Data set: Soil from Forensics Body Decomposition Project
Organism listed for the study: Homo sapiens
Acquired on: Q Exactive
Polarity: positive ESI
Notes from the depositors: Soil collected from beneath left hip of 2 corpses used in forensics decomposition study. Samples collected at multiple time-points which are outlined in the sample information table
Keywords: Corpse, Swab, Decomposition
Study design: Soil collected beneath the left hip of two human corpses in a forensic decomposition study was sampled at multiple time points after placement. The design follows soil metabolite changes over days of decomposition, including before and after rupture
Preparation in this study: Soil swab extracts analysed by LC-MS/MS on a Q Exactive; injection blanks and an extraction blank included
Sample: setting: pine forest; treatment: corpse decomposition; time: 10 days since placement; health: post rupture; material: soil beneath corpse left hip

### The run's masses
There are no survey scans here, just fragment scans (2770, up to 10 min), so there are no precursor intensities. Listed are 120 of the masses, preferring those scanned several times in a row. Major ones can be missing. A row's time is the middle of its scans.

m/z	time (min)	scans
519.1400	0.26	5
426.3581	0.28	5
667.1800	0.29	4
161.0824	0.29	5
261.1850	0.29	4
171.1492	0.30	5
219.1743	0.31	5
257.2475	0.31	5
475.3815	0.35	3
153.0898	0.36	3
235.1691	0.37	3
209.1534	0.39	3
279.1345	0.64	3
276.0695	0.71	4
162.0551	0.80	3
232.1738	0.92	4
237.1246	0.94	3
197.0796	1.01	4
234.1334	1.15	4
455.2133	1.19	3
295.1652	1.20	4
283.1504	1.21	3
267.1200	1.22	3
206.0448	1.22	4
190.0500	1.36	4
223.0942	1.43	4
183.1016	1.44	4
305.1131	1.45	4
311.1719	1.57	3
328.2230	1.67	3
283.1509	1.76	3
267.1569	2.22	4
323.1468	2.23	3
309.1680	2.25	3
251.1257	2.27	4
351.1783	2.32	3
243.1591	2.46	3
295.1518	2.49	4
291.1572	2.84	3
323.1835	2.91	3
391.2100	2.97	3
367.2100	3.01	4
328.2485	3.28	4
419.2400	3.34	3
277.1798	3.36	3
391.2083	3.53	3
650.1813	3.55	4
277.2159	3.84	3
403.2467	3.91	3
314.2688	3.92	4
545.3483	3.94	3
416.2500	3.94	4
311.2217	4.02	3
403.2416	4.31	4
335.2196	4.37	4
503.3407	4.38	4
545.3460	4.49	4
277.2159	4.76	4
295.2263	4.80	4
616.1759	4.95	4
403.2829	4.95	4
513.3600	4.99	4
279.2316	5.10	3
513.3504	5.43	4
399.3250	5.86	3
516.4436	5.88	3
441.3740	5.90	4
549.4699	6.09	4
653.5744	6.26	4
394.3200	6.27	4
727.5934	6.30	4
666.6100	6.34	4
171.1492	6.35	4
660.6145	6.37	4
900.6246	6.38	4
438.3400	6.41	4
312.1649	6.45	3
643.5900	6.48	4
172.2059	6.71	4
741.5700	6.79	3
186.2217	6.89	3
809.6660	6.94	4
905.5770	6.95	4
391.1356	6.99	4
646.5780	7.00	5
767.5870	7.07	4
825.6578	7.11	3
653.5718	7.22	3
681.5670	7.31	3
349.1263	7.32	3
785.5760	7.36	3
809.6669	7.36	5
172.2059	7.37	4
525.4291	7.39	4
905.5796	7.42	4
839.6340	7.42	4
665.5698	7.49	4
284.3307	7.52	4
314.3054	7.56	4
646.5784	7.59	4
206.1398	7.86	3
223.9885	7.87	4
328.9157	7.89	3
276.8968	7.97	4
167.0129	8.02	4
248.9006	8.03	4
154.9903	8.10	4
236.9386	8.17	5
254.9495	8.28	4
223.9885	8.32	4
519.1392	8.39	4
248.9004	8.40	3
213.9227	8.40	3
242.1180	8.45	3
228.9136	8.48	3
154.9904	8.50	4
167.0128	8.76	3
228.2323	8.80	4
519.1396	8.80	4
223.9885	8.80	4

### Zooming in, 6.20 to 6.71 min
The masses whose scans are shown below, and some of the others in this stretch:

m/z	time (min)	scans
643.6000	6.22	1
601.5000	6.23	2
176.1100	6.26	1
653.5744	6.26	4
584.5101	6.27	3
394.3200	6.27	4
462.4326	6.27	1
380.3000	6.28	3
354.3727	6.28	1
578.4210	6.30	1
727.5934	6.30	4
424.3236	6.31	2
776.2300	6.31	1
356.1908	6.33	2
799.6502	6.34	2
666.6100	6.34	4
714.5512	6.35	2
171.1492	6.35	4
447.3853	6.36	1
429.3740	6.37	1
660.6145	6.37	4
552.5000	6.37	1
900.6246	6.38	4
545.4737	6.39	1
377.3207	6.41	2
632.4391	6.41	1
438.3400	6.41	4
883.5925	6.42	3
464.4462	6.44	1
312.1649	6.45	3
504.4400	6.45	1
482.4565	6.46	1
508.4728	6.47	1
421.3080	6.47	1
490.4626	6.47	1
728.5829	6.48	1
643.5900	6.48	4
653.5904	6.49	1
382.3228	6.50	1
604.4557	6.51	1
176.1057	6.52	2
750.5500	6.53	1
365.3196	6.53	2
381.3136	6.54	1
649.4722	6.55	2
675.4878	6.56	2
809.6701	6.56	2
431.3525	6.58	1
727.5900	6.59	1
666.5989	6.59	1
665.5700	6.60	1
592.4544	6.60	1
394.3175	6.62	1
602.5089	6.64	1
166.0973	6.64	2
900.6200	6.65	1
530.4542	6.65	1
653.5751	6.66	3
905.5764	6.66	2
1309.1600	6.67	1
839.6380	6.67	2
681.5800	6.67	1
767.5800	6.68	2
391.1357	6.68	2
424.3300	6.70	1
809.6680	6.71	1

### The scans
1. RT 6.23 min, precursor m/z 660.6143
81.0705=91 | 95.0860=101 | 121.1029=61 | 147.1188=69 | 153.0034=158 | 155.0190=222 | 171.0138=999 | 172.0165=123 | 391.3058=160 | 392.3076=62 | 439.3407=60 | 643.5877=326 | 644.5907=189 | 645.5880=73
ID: Mass differences fit NH3 to 643.5877. Small ions: 95.0860 C7H11+, 81.0705 C6H9+.

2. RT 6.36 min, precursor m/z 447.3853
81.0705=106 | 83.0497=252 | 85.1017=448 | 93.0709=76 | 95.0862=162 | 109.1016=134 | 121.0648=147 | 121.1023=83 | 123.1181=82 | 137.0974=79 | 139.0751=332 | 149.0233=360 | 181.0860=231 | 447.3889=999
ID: Candidate ion formulas, none certain: C26H55O3S+ 0.14. Small ions: 137.0974 C9H13O+, 123.1181 C9H15+, 109.1016 C8H13+, 95.0862 C7H11+, 93.0709 C7H9+, 85.1017 C6H13+, 83.0497 C5H7O+, 81.0705 C6H9+.

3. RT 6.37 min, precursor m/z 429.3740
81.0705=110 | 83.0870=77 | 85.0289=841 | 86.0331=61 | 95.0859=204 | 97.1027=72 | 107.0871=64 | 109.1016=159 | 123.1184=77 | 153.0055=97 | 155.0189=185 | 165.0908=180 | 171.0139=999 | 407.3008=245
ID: Small ions: 109.1016 C8H13+, 95.0859 C7H11+, 85.0289 C4H5O2+, 81.0705 C6H9+.

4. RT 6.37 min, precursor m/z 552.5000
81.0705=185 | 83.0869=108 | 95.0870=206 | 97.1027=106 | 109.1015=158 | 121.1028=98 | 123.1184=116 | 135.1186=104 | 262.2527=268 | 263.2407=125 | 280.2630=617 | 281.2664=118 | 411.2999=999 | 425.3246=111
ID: Small ions: 109.1015 C8H13+, 81.0705 C6H9+.

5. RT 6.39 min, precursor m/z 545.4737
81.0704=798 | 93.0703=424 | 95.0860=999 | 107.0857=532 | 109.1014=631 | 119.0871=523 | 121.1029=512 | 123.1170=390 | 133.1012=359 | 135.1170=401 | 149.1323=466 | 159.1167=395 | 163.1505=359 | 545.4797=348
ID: Small ions: 149.1323 C11H17+, 123.1170 C9H15+, 109.1014 C8H13+, 107.0857 C8H11+, 95.0860 C7H11+, 93.0703 C7H9+, 81.0704 C6H9+.

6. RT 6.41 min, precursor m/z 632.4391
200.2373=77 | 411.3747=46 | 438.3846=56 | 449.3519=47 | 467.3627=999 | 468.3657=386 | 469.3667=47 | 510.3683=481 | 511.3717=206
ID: No annotation.

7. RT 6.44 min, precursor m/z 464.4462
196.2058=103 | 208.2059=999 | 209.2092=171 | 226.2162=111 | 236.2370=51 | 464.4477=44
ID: Composition C30H58NO2+; not identified further. Class: Sphingolipids.
Annotated peaks: 464.4477: C30H58NO2+ (precursor); 236.2370: C16H30N+; 226.2162: C14H28NO+; 208.2059: C14H26N+; 196.2058: C13H26N+

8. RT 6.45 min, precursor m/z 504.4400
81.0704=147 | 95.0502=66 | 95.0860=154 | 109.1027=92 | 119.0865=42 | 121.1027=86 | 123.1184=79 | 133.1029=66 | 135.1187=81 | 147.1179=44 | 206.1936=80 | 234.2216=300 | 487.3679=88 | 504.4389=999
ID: Tentatively the lipid Cer 30:1;O2 (C30H59NO3, [M+Na]+). Another ion of the same compound would help confirm this.
Annotated peaks: 504.4389: C30H59NNaO3+ (precursor); 234.2216: C16H28N+; 119.0865: C9H11+; 95.0860: C7H11+; 95.0502: C6H7O+; 81.0704: C6H9+

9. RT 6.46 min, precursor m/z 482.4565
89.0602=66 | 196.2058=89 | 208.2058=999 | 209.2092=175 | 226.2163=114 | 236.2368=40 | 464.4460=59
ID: Appears at about the same time as scan 8, and together they fit one molecule, C30H59NO3, as [M+Na]+ there and [M+H]+ here. Tentatively the lipid Cer 30:1;O2 (C30H59NO3, [M+H]+).
Annotated peaks: 464.4460: C30H58NO2+ (loss of H2O); 236.2368: C16H30N+; 226.2163: C14H28NO+; 208.2058: C14H26N+; 196.2058: C13H26N+

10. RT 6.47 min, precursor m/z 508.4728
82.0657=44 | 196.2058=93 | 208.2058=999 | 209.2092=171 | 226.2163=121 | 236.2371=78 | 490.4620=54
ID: Tentatively the lipid Cer 32:2;O2 (C32H61NO3, [M+H]+).
Annotated peaks: 490.4620: C32H60NO2+ (loss of H2O); 236.2371: C16H30N+; 226.2163: C14H28NO+; 208.2058: C14H26N+; 196.2058: C13H26N+; 82.0657: C5H8N+

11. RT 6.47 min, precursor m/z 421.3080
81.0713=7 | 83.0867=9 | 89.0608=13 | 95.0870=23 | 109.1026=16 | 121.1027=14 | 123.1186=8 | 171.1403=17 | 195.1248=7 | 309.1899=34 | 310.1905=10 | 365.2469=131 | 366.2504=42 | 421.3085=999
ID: Mass differences fit C4H8 to 365.2469. Small ions: 89.0608 C4H9O2+, 83.0867 C6H11+.

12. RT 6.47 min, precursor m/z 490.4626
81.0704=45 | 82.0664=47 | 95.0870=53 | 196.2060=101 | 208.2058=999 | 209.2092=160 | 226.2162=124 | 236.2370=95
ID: Comes out with scan 10, and the two masses fit one molecule, C32H61NO3, as [M+H]+ there and [M+H-H2O]+ here. Tentatively the lipid Cer 32:2;O2 (C32H61NO3, [M+H-H2O]+).
Annotated peaks: 236.2370: C16H30N+; 226.2162: C14H28NO+; 208.2058: C14H26N+; 196.2060: C13H26N+; 81.0704: C6H9+

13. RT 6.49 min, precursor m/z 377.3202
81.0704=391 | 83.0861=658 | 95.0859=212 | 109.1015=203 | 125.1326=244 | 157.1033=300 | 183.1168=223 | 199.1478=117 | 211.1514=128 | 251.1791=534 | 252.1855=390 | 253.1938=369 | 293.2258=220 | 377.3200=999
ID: Composition C28H41+; not identified further.
Ranked candidates: CC(C)C(C)C=CC(C)C1CCC2C3=CC=C4C=CCCC4(C)C3=CCC21C as [M+H]+: 10%; 1alpha-hydroxyvitamin D2, C=C1C(=CC=C2CCCC3(C)C2CCC3C(C)C=CC(C)C(C)C)CC(O)CC1O as [M+H-2H2O]+: 3%; none of these: 87%
Annotated peaks: 377.3200: C28H41+ (precursor); 293.2258: C22H29+ (loss of C6H12); 253.1938: C19H25+; 251.1791: C19H23+; 199.1478: C15H19+; 183.1168: C14H15+; 125.1326: C9H17+; 109.1015: C8H13+; 95.0859: C7H11+; 83.0861: C6H11+; 81.0704: C6H9+

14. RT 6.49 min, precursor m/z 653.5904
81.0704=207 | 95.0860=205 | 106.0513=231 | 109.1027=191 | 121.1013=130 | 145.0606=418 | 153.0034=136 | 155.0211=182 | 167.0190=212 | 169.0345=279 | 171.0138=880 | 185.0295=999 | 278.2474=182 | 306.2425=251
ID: Small ions: 145.0606 C5H9N2O3+, 95.0860 C7H11+, 81.0704 C6H9+.

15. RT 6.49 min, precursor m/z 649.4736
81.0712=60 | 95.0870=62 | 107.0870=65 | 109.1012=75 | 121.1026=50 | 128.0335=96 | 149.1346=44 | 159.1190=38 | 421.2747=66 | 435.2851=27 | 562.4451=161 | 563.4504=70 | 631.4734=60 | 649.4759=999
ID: Small ions: 109.1012 C8H13+.

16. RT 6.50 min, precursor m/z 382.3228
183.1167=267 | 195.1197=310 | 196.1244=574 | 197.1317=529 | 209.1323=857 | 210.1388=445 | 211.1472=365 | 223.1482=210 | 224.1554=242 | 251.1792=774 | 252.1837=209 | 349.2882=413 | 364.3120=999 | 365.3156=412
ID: Mass differences fit H2O to 364.3120.

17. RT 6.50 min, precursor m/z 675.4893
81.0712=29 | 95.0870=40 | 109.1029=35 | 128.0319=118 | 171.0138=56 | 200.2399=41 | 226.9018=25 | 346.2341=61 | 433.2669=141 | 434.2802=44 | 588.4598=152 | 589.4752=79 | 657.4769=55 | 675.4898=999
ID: Unknown.

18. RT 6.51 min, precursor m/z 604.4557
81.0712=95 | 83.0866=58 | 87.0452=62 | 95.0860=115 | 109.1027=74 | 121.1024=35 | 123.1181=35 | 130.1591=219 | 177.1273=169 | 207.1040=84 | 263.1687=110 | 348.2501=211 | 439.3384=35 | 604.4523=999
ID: Small ions: 130.1591 C8H20N+, 123.1181 C9H15+, 95.0860 C7H11+, 87.0452 C4H7O2+, 83.0866 C6H11+.

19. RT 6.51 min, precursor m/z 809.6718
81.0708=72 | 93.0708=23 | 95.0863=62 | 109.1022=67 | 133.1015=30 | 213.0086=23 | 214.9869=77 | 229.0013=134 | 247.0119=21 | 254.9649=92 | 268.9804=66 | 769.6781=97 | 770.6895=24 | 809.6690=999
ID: Small ions: 109.1022 C8H13+, 95.0863 C7H11+, 93.0708 C7H9+, 81.0708 C6H9+.

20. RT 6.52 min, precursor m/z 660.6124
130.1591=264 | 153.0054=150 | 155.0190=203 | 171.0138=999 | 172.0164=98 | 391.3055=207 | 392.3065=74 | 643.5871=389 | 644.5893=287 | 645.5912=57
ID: Mass differences fit NH3 to 643.5871. Small ions: 130.1591 C8H20N+.

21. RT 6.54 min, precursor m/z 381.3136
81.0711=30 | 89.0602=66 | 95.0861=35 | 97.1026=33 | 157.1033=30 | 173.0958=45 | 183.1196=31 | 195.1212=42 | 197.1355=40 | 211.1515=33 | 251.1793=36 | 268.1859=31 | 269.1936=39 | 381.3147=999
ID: Small ions: 95.0861 C7H11+, 89.0602 C4H9O2+, 81.0711 C6H9+. Often a marker: 89.0602 (polyethylene glycol unit); isomers are possible.

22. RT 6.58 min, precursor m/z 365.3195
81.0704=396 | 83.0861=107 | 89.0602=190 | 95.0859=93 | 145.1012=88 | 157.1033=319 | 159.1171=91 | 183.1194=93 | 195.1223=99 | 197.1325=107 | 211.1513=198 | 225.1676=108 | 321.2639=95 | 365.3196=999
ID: Composition C27H41+; not identified further. This scan alone may not settle the call.

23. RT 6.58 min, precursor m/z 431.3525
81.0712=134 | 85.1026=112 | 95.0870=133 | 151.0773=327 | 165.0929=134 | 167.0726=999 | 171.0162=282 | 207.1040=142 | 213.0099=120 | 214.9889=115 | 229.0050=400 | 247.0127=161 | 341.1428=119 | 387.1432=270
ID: Tentative composition C28H47O3+. This scan alone may not settle the call. Some main peaks are unassigned, so the spectrum may be mixed.

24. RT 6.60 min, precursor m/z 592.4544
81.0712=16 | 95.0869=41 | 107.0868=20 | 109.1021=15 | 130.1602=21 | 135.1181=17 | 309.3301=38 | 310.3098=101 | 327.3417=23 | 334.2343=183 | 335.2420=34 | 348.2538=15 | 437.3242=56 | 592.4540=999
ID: Candidate ion formulas, none certain: C35H62NO6+ 0.24. Small ions: 130.1602 C8H20N+, 109.1021 C8H13+, 107.0868 C8H11+.

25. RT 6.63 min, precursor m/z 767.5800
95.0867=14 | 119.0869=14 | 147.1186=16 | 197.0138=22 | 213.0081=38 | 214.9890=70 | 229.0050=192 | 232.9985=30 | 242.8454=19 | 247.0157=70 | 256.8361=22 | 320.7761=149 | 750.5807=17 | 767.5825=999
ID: Small ions: 119.0869 C9H11+, 95.0867 C7H11+.

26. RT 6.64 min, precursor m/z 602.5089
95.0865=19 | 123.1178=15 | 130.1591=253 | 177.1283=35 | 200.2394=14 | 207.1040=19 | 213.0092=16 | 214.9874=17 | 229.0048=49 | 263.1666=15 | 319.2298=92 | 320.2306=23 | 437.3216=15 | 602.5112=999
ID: Small ions: 130.1591 C8H20N+, 123.1178 C9H15+, 95.0865 C7H11+.

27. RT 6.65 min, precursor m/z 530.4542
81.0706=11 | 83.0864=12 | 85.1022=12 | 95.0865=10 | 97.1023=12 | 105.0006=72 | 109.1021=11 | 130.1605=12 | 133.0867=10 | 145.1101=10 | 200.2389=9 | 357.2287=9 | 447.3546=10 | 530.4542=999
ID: Small ions: 109.1021 C8H13+, 97.1023 C7H13+, 95.0865 C7H11+, 85.1022 C6H13+, 83.0864 C6H11+, 81.0706 C6H9+.

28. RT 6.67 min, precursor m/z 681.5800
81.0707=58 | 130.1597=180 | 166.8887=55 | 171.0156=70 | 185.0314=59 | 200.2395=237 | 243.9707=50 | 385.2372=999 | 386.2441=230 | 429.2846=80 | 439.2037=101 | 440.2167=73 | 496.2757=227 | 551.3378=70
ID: Small ions: 130.1597 C8H20N+, 81.0707 C6H9+.

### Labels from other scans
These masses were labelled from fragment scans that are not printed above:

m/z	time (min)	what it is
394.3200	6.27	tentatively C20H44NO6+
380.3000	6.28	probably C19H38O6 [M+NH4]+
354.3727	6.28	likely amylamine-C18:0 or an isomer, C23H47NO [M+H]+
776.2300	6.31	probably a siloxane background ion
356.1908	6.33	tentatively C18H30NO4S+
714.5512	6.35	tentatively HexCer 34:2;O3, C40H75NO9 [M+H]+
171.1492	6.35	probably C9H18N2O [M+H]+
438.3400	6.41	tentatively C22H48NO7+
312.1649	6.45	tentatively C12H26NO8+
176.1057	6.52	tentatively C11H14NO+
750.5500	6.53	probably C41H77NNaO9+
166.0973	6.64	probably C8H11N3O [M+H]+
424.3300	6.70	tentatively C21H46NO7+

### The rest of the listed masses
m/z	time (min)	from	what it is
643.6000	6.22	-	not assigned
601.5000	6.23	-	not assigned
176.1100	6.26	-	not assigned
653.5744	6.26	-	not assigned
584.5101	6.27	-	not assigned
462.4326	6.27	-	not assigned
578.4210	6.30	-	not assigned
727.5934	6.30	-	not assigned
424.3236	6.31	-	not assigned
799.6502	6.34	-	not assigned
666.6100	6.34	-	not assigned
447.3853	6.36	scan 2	not assigned
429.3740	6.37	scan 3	not assigned
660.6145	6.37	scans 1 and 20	not assigned
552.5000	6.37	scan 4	not assigned
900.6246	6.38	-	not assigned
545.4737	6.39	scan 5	not assigned
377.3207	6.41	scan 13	C28H41+
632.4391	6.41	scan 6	not assigned
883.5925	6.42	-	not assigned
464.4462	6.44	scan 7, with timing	probably [M+H-H2O]+ of the molecule that gives 482.4565 (tentatively Cer 30:1;O2)
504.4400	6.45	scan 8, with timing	probably [M+Na]+ of the molecule that gives 482.4565 (tentatively Cer 30:1;O2)
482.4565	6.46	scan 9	tentatively Cer 30:1;O2, C30H59NO3 [M+H]+
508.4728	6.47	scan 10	tentatively Cer 32:2;O2, C32H61NO3 [M+H]+
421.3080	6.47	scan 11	not assigned
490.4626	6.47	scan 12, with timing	probably [M+H-H2O]+ of the molecule that gives 508.4728 (tentatively Cer 32:2;O2)
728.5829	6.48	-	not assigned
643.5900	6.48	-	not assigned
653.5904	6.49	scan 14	not assigned
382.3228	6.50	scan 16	not assigned
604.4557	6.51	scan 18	not assigned
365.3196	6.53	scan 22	probably C27H41+
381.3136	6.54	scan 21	not assigned
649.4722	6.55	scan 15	not assigned
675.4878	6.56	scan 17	not assigned
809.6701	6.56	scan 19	not assigned
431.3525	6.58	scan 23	tentatively C28H47O3+ (the spectrum may be mixed)
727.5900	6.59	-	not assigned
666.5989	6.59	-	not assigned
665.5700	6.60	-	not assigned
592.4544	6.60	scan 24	not assigned
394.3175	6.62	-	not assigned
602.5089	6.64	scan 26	not assigned
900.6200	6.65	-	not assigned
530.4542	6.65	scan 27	not assigned
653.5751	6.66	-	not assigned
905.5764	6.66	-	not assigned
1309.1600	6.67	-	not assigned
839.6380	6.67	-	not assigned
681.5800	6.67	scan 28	not assigned
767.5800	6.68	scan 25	not assigned
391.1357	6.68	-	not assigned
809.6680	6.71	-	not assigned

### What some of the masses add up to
- At 6.46 min, 3 masses probably come from one molecule, tentatively Cer 30:1;O2 (C30H59NO3): 482.4565 [M+H]+, 504.4400 [M+Na]+ and 464.4462 [M+H-H2O]+.
- At 6.47 min, 2 masses probably come from one molecule, tentatively Cer 32:2;O2 (C32H61NO3): 508.4728 [M+H]+ and 490.4626 [M+H-H2O]+.